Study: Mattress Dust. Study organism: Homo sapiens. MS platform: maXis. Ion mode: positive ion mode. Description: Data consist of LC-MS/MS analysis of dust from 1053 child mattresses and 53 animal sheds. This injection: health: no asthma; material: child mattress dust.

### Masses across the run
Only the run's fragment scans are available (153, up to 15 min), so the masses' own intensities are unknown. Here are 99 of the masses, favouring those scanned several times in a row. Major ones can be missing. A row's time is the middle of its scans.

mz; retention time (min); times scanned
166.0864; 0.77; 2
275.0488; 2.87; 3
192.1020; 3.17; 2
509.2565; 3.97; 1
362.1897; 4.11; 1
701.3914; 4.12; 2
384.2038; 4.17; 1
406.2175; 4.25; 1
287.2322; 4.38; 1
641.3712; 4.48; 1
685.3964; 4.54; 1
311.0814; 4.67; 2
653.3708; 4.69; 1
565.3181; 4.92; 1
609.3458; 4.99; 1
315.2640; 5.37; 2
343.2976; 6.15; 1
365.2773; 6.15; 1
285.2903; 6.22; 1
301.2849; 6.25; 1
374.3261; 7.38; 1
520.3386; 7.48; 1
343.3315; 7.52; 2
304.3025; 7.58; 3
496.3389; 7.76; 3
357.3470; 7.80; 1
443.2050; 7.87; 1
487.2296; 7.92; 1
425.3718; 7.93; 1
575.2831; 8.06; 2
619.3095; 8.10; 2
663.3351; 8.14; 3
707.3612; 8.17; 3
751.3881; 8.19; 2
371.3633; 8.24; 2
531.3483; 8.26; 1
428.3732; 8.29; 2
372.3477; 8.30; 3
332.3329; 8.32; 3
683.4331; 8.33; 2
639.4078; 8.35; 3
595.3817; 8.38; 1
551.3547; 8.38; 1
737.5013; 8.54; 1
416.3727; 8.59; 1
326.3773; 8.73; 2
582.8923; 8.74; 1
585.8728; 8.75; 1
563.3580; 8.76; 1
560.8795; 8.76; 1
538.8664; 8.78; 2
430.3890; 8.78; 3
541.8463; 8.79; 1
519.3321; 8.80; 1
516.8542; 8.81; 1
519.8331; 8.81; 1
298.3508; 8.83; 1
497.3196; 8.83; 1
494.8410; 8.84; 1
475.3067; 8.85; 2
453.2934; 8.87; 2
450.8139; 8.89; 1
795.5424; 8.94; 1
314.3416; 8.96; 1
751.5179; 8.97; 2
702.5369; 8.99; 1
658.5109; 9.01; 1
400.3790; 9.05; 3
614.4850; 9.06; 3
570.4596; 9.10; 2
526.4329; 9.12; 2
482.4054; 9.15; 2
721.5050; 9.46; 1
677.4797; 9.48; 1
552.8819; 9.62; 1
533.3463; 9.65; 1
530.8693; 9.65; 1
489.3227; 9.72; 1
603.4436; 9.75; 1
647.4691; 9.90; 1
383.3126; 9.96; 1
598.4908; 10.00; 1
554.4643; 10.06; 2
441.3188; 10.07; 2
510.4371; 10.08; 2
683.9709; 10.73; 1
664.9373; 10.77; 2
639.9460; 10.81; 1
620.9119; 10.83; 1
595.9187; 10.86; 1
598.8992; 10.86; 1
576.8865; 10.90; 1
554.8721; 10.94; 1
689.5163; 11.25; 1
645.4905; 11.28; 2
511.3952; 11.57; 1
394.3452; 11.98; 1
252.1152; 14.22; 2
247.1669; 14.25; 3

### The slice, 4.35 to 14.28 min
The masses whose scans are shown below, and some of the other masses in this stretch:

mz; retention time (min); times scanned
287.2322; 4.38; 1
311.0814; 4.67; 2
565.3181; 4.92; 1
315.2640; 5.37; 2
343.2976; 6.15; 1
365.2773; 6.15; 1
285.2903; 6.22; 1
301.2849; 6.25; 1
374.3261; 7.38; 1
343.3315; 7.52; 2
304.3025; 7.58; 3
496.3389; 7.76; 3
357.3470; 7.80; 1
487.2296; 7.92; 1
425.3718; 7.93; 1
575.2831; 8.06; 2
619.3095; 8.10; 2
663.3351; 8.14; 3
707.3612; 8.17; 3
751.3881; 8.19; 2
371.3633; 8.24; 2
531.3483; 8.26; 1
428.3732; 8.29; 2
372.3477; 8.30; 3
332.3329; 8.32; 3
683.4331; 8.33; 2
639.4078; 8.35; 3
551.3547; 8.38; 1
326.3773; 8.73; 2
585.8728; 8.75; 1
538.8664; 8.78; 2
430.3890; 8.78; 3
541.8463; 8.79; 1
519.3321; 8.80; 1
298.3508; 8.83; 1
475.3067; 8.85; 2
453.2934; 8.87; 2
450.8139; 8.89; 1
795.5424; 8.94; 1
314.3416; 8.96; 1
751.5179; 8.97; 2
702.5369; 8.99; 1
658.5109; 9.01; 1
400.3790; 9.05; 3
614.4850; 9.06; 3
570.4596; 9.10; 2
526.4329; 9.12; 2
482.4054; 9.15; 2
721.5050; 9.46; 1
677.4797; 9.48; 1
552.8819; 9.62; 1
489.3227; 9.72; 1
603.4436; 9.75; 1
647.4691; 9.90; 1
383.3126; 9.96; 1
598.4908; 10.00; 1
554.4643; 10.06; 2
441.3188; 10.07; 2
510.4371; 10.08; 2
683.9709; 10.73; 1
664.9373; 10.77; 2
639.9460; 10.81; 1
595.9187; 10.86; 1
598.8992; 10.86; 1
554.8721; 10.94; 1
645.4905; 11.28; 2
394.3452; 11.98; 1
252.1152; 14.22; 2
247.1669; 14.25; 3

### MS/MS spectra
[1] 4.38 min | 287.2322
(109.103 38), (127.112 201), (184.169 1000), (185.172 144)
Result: [M+H]+ of C15H30N2O3, probably carboxymethyl-dimethyl-[3-(octanoylamino)propyl]azanium, CCCCCCCC(=O)NCCC[N+](C)(C)CC(=O)[O-]. Confidence 0.82.
Peak assignments:
- 184.169 C11H22NO+ (piece *CCCNC(=O)CCCCCCC)
- 127.112 C8H15O+ (piece *C(=O)CCCCCCC)
Chance of each structure for C15H30N2O3 [M+H]+:
- carboxymethyl-dimethyl-[3-(octanoylamino)propyl]azanium, CCCCCCCC(=O)NCCC[N+](C)(C)CC(=O)[O-]: 82%
- something else: 18%

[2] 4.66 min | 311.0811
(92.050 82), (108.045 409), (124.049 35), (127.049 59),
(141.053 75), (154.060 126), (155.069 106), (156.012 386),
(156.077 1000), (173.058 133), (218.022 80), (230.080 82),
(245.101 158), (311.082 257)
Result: [M+H]+ of C12H14N4O4S, probably Sulfadimethoxine, COc1cc(NS(=O)(=O)c2ccc(N)cc2)nc(OC)n1. Confidence 0.78. Likely class: Benzene and substituted derivatives.
Peak assignments:
- 311.082 C12H15N4O4S+ precursor
- 245.101 C12H13N4O2+ (H2O2S lost)
- 156.077 C6H10N3O2+ (piece *Nc1cc(OC)nc(OC)n1)
- 156.012 C6H6NO2S+ (piece *S(=O)(=O)c1ccc(N)cc1)
- 154.060 C6H8N3O2+ (piece *Nc1cc(OC)nc(OC)n1)
- 127.049 C5H7N2O2+ (C7H8N2O2S lost)
- 108.045 C6H6NO+
- 92.050 C6H6N+ (piece *c1ccc(N)cc1)
Chance of each structure for C12H14N4O4S [M+H]+:
- Sulfadimethoxine, COc1cc(NS(=O)(=O)c2ccc(N)cc2)nc(OC)n1: 78%
- sulphamoprine, COc1cc(OC)nc(NS(=O)(=O)c2ccc(N)cc2)n1: 9%
- Sulfadoxine, COc1ncnc(NS(=O)(=O)c2ccc(N)cc2)c1OC: 5%
- something else: 8%

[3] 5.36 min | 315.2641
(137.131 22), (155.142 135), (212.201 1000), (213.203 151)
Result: [M+H]+ of C17H34N2O3; best candidate, uncertain: 2-[3-(decanoylamino)propyl-dimethylazaniumyl]acetate, CCCCCCCCCC(=O)NCCC[N+](C)(C)CC(=O)[O-]. Confidence 0.54.
Peak assignments:
- 212.201 C13H26NO+ (C4H9NO2 lost)
- 155.142 C10H19O+ (C7H16N2O2 lost)
Chance of each structure for C17H34N2O3 [M+H]+:
- 2-[3-(decanoylamino)propyl-dimethylazaniumyl]acetate, CCCCCCCCCC(=O)NCCC[N+](C)(C)CC(=O)[O-]: 54%
- something else: 46%

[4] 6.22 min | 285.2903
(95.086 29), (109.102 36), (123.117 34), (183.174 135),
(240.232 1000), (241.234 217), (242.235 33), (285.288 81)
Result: Likely N-[3-(Dimethylamino)propyl]dodecanamide, CCCCCCCCCCCC(=O)NCCCN(C)C or a close isomer (C17H36N2O, [M+H]+). Confidence 0.90.
Peak assignments:
- 285.288 C17H37N2O+ precursor
- 240.232 C15H30NO+ (C2H7N lost)
- 183.174 C12H23O+ (C5H14N2 lost)

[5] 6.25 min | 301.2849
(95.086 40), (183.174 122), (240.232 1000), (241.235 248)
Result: Likely lauramidopropyl dimethylamine oxide, CCCCCCCCCCCC(=O)NCCC[N+](C)(C)[O-] or a close isomer (C17H36N2O2, [M+H]+). Confidence 0.76.
Peak assignments:
- 240.232 C15H30NO+ (C2H7NO lost)
- 183.174 C12H23O+ (C5H14N2O lost)
- 95.086 C7H11+

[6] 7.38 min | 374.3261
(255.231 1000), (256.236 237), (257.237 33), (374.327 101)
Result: [M]+ of C21H44NO4; a weak lead is bis(2-hydroxyethyl)-methyl-(2-tetradecanoyloxyethyl)azanium, CCCCCCCCCCCCCC(=O)OCC[N+](C)(CCO)CCO or something close to it. Confidence 0.60.
Peak assignments:
- 374.327 C21H44NO4+ precursor
- 255.231 C16H31O2+ (C5H13NO2 lost)

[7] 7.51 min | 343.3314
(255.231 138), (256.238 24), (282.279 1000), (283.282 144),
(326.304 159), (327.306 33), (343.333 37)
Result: Ion C20H43N2O2+, likely [M+H]+ of C20H42N2O2; structure open. Confidence 0.99.
Peak assignments:
- 343.333 C20H43N2O2+ precursor
- 326.304 C20H40NO2+ (NH3 lost)
- 282.279 C18H36NO+ (C2H7NO lost)
- 255.231 C16H31O2+ (C4H12N2 lost)

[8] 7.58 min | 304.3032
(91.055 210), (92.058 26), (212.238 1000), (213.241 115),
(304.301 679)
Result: Ion formula probably C21H38N+. Confidence 0.79.
Peak assignments:
- 304.301 C21H38N+ precursor
- 212.238 C14H30N+ (C7H8 lost)
- 91.055 C7H7+

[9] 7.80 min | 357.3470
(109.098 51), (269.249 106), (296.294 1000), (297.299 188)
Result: Ion formula probably C21H45N2O2+. Confidence 0.64.
Peak assignments:
- 296.294 C19H38NO+ (C2H7NO lost)
- 269.249 C17H33O2+ (C4H12N2 lost)
Chance of each structure for C21H44N2O2 [M+H]+:
- 3-(hexadecanoylamino)-N,N-dimethylpropan-1-amine oxide, CCCCCCCCCCCCCCCC(=O)NCCC[N+](C)(C)[O-]: 23%
- something else: 77%

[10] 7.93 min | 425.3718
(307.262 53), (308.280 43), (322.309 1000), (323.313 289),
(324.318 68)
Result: [M+H]+ of C25H48N2O3; a weak lead is CCCCCCCCC=CCCCCCCCC(=O)NCCC[N+](C)(C)CC(=O)[O-] or something close to it. Confidence 0.69.
Peak assignments:
- 322.309 C21H40NO+ (C4H9NO2 lost)
- 307.262 C20H35O2+ (C5H14N2O lost)

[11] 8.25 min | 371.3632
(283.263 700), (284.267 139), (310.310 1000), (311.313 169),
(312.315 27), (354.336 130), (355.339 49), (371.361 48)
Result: Ion C22H47N2O2+, likely [M+H]+ of C22H46N2O2; structure open. Confidence 0.98.
Peak assignments:
- 371.361 C22H47N2O2+ precursor
- 354.336 C22H44NO2+ (NH3 lost)
- 310.310 C20H40NO+ (C2H7NO lost)
- 283.263 C18H35O2+ (C4H12N2 lost)

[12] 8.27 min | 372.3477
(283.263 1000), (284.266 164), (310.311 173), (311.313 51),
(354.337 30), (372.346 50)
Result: Ion C22H46NO3+, likely [M+H]+ of C22H45NO3; structure open. Confidence 0.82.
Peak assignments:
- 372.346 C22H46NO3+ precursor
- 310.311 C20H40NO+ (C2H6O2 lost)
- 283.263 C18H35O2+ (C4H11NO lost)
Chance of each structure for C22H46NO3 [M]+:
- 2-hexadecanoyloxyethyl-(2-hydroxyethyl)-dimethylazanium, CCCCCCCCCCCCCCCC(=O)OCC[N+](C)(C)CCO: 11%
- something else: 89%

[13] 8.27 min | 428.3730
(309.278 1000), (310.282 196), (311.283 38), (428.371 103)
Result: [M]+ of C25H50NO4; a weak lead is CCCCCCCCC=CCCCCCCCC(=O)OCC[N+](C)(CCO)CCO or something close to it. Confidence 0.59.
Peak assignments:
- 428.371 C25H50NO4+ precursor
- 309.278 C20H37O2+ (C5H13NO2 lost)

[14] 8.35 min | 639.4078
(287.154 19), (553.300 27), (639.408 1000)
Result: Ion formula probably C35H59O10+. This scan alone may not settle the call. Confidence 0.84.
Peak assignments:
- 639.408 C35H59O10+ precursor
- 553.300 C29H45O10+ (C6H14 lost)
Chance of each structure for C35H58O10 [M+H]+:
- CCCCCCC1C(=O)OC(C)C(O)C=CC=CC=CC=CC=C(C)C(O)CC(O)CC(O)CC(O)CC(O)CC(O)CC1O: 12%
- something else: 88%

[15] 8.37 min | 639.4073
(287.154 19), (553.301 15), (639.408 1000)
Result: Ion formula probably C35H59O10+. This scan alone may not settle the call.

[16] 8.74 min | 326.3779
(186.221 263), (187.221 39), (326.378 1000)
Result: [M]+ of C22H48N: Didecyl-dimethylammonium, CCCCCCCCCC[N+](C)(C)CCCCCCCCCC, or an isomer much like it. Confidence 0.96.
Peak assignments:
- 326.378 C22H48N+ precursor
- 186.221 C12H28N+ (C10H20 lost)

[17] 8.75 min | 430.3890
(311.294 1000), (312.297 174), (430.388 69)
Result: [M]+ of C25H52NO4; a weak lead is bis(2-hydroxyethyl)-methyl-(2-octadecanoyloxyethyl)azanium, CCCCCCCCCCCCCCCCCC(=O)OCC[N+](C)(CCO)CCO or something close to it. Confidence 0.62.
Peak assignments:
- 430.388 C25H52NO4+ precursor
- 311.294 C20H39O2+ (C5H13NO2 lost)

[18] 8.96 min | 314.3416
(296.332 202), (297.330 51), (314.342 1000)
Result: Ion C20H44NO+, likely [M+H]+ of C20H43NO; structure open. Confidence 0.98.
Peak assignments:
- 314.342 C20H44NO+ precursor
- 296.332 C20H42N+ (H2O lost)

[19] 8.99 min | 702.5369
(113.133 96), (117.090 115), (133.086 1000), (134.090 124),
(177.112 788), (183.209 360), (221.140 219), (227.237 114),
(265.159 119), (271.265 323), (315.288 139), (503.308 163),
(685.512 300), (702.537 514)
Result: Ion C35H76NO12+, likely [M+NH4]+ of C35H72O12; structure open. Confidence 0.80.
Peak assignments:
- 702.537 C35H76NO12+ precursor
- 685.512 C35H73O12+ (NH3 lost)
- 503.308 C22H47O12+ (C13H29N lost)
- 315.288 C19H39O3+
- 271.265 C17H35O2+
- 265.159 C19H21O+
- 227.237 C15H31O+
- 221.140 C10H21O5+
- 183.209 C13H27+
- 117.090 C6H13O2+
- 113.133 C8H17+
Chance of each structure for C35H72O12 [M+NH4]+:
- CCCCCCCCCCCCCOCCOCCOCCOCCOCCOCCOCCOCCOCCOCCOCCO: 32%
- CC(C)CCCCCCCCCCOCCOCCOCCOCCOCCOCCOCCOCCOCCOCCOCCO: 4%
- something else: 64%

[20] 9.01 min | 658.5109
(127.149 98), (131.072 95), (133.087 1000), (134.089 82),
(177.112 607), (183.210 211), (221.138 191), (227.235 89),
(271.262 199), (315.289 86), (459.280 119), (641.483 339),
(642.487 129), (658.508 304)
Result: [M+NH4]+ of C33H68O11; a weak lead is C13-Alcohol-10-ethoxylate, CCCCCCCCCCCCCOCCOCCOCCOCCOCCOCCOCCOCCOCCOCCO or something close to it. Confidence 0.52.
Peak assignments:
- 658.508 C33H72NO11+ precursor
- 641.483 C33H69O11+ (NH3 lost)
- 459.280 C20H43O11+ (C13H29N lost)
- 315.289 C19H39O3+
- 271.262 C17H35O2+
- 227.235 C15H31O+
- 221.138 C10H21O5+
- 183.210 C13H27+
- 131.072 C6H11O3+
- 127.149 C9H19+
Chance of each structure for C33H68O11 [M+NH4]+:
- C13-Alcohol-10-ethoxylate, CCCCCCCCCCCCCOCCOCCOCCOCCOCCOCCOCCOCCOCCOCCO: 41%
- CC(C)CCCCCCCCCCOCCOCCOCCOCCOCCOCCOCCOCCOCCOCCO: 4%
- something else: 55%

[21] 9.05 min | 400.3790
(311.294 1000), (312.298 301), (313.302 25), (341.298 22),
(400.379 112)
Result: [M]+ of C24H50NO3; a weak lead is 2-hydroxyethyl-dimethyl-(2-octadecanoyloxyethyl)azanium, CCCCCCCCCCCCCCCCCC(=O)OCC[N+](C)(C)CCO or something close to it. Confidence 0.59.
Peak assignments:
- 400.379 C24H50NO3+ precursor
- 311.294 C20H39O2+ (C4H11NO lost)

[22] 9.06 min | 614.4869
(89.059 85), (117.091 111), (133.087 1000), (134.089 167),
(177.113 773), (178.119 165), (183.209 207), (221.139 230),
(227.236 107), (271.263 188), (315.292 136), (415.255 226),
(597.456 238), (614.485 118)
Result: [M+NH4]+ of C31H64O10; a weak lead is CCCCCCCCCCCCCOCCOCCOCCOCCOCCOCCOCCOCCOCCO or something close to it. Confidence 0.51.
Peak assignments:
- 614.485 C31H68NO10+ precursor
- 597.456 C31H65O10+ (NH3 lost)
- 415.255 C18H39O10+ (C13H29N lost)
- 271.263 C17H35O2+
- 227.236 C15H31O+
- 221.139 C10H21O5+
- 183.209 C13H27+
- 117.091 C6H13O2+
- 89.059 C4H9O2+
Chance of each structure for C31H64O10 [M+NH4]+:
- CCCCCCCCCCCCCOCCOCCOCCOCCOCCOCCOCCOCCOCCO: 37%
- CC(C)CCCCCCCCCCOCCOCCOCCOCCOCCOCCOCCOCCOCCO: 6%
- CCCCCCCCCCC(C)COCCOCCOCCOCCOCCOCCOCCOCCOCCO: 4%
- something else: 53%

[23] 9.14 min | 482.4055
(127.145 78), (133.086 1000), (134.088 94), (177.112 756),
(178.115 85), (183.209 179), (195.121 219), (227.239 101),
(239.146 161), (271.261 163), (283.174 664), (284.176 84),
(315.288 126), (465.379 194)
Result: Ion C25H56NO7+, likely [M+NH4]+ of C25H52O7; structure open. Confidence 0.86.
Peak assignments:
- 465.379 C25H53O7+ (NH3 lost)
- 283.174 C12H27O7+ (C13H29N lost)
- 239.146 C10H23O6+
- 227.239 C15H31O+
- 195.121 C8H19O5+
- 183.209 C13H27+
Chance of each structure for C25H52O7 [M+NH4]+:
- CCCCCCCCCCCCCOCCOCCOCCOCCOCCOCCO: 24%
- CCCCCCCCCCCC(C)OCCOCCOCCOCCOCCOCCO (in silico): 8%
- something else: 68%

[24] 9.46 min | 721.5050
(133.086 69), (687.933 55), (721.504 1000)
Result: Ion C36H74NaO12+, likely [M+Na]+ of C36H74O12; structure open. Confidence 0.88. Likely class: Organooxygen compounds. Another ion of the same compound would help confirm this.

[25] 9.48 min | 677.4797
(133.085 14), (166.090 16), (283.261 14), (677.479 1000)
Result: The ion is C34H70NaO11+. Confidence 0.97. Likely class: Organooxygen compounds. Another ion of the same compound would help confirm this.
Peak assignments:
- 677.479 C34H70NaO11+ precursor
- 283.261 C18H35O2+

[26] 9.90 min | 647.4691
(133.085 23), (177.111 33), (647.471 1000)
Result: Ion C33H68NaO10+, likely [M+Na]+ of C33H68O10; structure open. This scan alone may not settle the call. Confidence 0.72.
Chance of each structure for C33H68O10 [M+Na]+:
- CCCCCCCCCCCCCCCOCCOCCOCCOCCOCCOCCOCCOCCOCCO: 17%
- CCCCCCCCCCCCOCC(C)OCC(C)OCC(C)OCCOCCOCCOCCOCCOCCO: 7%
- CCCCCCCCCCCCCOCCOCCOCCOCCOCCOCCOCCOCCOCCOCC: 6%
- something else: 70%

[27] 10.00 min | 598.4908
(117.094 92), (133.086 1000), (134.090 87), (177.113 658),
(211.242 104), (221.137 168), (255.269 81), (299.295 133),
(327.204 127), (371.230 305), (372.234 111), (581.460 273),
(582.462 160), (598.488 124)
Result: [M+NH4]+ of C31H64O9; a weak lead is CCCCCCCCCCCCCCCOCCOCCOCCOCCOCCOCCOCCOCCO or something close to it. Confidence 0.51.
Peak assignments:
- 598.488 C31H68NO9+ precursor
- 582.462 C30H64NO9+ (CH4 lost)
- 581.460 C31H65O9+ (NH3 lost)
- 371.230 C16H35O9+
- 299.295 C19H39O2+
- 255.269 C17H35O+
- 211.242 C15H31+
Chance of each structure for C31H64O9 [M+NH4]+:
- CCCCCCCCCCCCCCCOCCOCCOCCOCCOCCOCCOCCOCCO: 41%
- something else: 59%

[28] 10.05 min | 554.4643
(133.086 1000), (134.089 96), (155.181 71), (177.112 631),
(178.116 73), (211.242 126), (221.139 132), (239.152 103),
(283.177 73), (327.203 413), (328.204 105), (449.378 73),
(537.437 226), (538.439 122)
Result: [M+NH4]+ of C29H60O8; a weak lead is CCCCCCCCCCCCCCCOCCOCCOCCOCCOCCOCCOCCO or something close to it. Confidence 0.54. Likely class: Organooxygen compounds.
Peak assignments:
- 537.437 C29H61O8+ (NH3 lost)
- 327.203 C14H31O8+
- 283.177 C12H27O7+
- 211.242 C15H31+
- 155.181 C11H23+

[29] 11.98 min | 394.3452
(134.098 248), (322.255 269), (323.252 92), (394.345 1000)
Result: [M+H]+ of C28H43N; best candidate, uncertain: DODPA, CC(C)(C)CC(C)(C)c1ccc(Nc2ccc(C(C)(C)CC(C)(C)C)cc2)cc1. Confidence 0.69.
Peak assignments:
- 394.345 C28H44N+ precursor
- 322.255 C23H32N+ (C5H12 lost)
- 134.098 C9H12N+
Chance of each structure for C28H43N [M+H]+:
- DODPA, CC(C)(C)CC(C)(C)c1ccc(Nc2ccc(C(C)(C)CC(C)(C)C)cc2)cc1: 69%
- CCCCCC(C)(C)c1ccc(Nc2ccc(C(C)(C)CCCCC)cc2)cc1: 12%
- CCC(C)(C)C(C)(C)c1ccc(Nc2ccc(C(C)(C)C(C)(C)CC)cc2)cc1: 4%
- something else: 15%

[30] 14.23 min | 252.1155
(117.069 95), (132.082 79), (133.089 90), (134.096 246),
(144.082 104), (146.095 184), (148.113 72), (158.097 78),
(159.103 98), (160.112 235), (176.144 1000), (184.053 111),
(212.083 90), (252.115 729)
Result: Losses from the precursor: C5H8 to 184.053. Ranked ion formulas (unconfirmed): C12H18N3OS+ 0.34; C14H19ClNO+ 0.15. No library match.

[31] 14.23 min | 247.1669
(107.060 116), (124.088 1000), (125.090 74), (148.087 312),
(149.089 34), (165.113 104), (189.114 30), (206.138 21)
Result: Ion formula probably C12H19N6+. Confidence 0.74.
Peak assignments:
- 165.113 C8H13N4+ (C4H6N2 lost)
- 148.087 C8H10N3+ (C4H9N3 lost)
- 124.088 C6H10N3+ (C6H9N3 lost)
- 107.060 C6H7N2+ (C6H12N4 lost)

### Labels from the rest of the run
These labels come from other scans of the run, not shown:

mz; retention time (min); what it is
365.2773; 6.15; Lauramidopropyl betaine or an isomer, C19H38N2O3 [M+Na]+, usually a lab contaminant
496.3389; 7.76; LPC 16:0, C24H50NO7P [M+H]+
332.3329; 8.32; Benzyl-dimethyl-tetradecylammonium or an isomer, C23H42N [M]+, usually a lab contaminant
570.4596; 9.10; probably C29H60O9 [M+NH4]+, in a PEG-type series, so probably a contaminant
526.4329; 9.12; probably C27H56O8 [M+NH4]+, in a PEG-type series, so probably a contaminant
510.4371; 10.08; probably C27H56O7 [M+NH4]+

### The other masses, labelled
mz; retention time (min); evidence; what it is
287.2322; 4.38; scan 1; likely carboxymethyl-dimethyl-[3-(octanoylamino)propyl]azanium, C15H30N2O3 [M+H]+, usually a lab contaminant
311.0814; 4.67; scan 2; likely Sulfadimethoxine, C12H14N4O4S [M+H]+, often an added standard
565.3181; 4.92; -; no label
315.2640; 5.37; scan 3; tentatively 2-[3-(decanoylamino)propyl-dimethylazaniumyl]acetate, C17H34N2O3 [M+H]+, usually a lab contaminant
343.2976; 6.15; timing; probably [M+H]+ of the molecule that gives 365.2773 (Lauramidopropyl betaine or an isomer), usually a lab contaminant
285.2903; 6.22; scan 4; likely N-[3-(Dimethylamino)propyl]dodecanamide or an isomer, C17H36N2O [M+H]+, usually a lab contaminant
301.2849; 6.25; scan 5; likely lauramidopropyl dimethylamine oxide or an isomer, C17H36N2O2 [M+H]+, usually a lab contaminant
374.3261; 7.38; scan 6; tentatively bis(2-hydroxyethyl)-methyl-(2-tetradecanoyloxyethyl)azanium or an isomer, C21H44NO4 [M]+, usually a lab contaminant
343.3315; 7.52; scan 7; probably C20H42N2O2 [M+H]+
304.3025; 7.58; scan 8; tentatively C21H38N+
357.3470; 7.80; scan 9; tentatively C21H45N2O2+
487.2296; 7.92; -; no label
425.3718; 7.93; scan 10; tentatively CCCCCCCCC=CCCCCCCCC(=O)NCCC[N+](C)(C)CC(=O)[O-] or an isomer, C25H48N2O3 [M+H]+, usually a lab contaminant
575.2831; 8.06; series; probably an ethoxylated polymer, in a series with steps of C2H4O
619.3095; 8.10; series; probably an ethoxylated polymer, in a series with steps of C2H4O
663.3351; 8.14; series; probably an ethoxylated polymer, in a series with steps of C2H4O
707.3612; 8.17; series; probably an ethoxylated polymer, in a series with steps of C2H4O
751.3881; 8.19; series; probably an ethoxylated polymer, in a series with steps of C2H4O
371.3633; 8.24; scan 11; probably C22H46N2O2 [M+H]+
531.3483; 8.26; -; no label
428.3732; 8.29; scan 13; tentatively CCCCCCCCC=CCCCCCCCC(=O)OCC[N+](C)(CCO)CCO or an isomer, C25H50NO4 [M]+, usually a lab contaminant
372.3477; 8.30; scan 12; probably C22H45NO3 [M+H]+
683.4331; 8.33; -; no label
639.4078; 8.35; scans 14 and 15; tentatively C35H59O10+
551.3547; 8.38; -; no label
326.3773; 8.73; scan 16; Didecyl-dimethylammonium or an isomer, C22H48N [M]+, usually a lab contaminant
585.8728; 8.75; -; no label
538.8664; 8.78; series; probably an ethoxylated polymer, in a series with steps of C2H4O
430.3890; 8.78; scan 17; tentatively bis(2-hydroxyethyl)-methyl-(2-octadecanoyloxyethyl)azanium or an isomer, C25H52NO4 [M]+, usually a lab contaminant
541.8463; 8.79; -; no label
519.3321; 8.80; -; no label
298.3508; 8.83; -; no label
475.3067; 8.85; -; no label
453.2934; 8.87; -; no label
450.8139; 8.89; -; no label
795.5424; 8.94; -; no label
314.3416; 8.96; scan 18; probably C20H43NO [M+H]+
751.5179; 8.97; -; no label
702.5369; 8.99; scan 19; probably C35H72O12 [M+NH4]+, in a PEG-type series, so probably a contaminant
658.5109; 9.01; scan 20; tentatively C13-Alcohol-10-ethoxylate or an isomer, C33H68O11 [M+NH4]+, usually a lab contaminant
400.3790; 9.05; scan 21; tentatively 2-hydroxyethyl-dimethyl-(2-octadecanoyloxyethyl)azanium or an isomer, C24H50NO3 [M]+, usually a lab contaminant
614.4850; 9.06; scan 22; tentatively CCCCCCCCCCCCCOCCOCCOCCOCCOCCOCCOCCOCCOCCO or an isomer, C31H64O10 [M+NH4]+, usually a lab contaminant
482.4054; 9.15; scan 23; probably C25H52O7 [M+NH4]+, in a PEG-type series, so probably a contaminant
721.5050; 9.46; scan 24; probably C36H74O12 [M+Na]+
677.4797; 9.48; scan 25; probably C34H70NaO11+
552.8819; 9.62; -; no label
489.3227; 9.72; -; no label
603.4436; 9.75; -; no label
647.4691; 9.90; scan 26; probably C33H68O10 [M+Na]+
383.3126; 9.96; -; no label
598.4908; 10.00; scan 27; tentatively CCCCCCCCCCCCCCCOCCOCCOCCOCCOCCOCCOCCOCCO or an isomer, C31H64O9 [M+NH4]+, usually a lab contaminant
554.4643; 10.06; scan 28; tentatively CCCCCCCCCCCCCCCOCCOCCOCCOCCOCCOCCOCCO or an isomer, C29H60O8 [M+NH4]+, usually a lab contaminant
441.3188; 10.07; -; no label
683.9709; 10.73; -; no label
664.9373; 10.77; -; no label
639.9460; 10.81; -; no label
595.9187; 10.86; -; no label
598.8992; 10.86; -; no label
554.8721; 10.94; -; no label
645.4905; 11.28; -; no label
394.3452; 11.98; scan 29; tentatively DODPA, C28H43N [M+H]+, usually a lab contaminant
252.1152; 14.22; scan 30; no label
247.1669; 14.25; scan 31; tentatively C12H19N6+

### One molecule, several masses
- At 6.15 min, 2 masses probably come from one molecule, Lauramidopropyl betaine or an isomer (C19H38N2O3), usually a lab contaminant: 365.2773 [M+Na]+ and 343.2976 [M+H]+.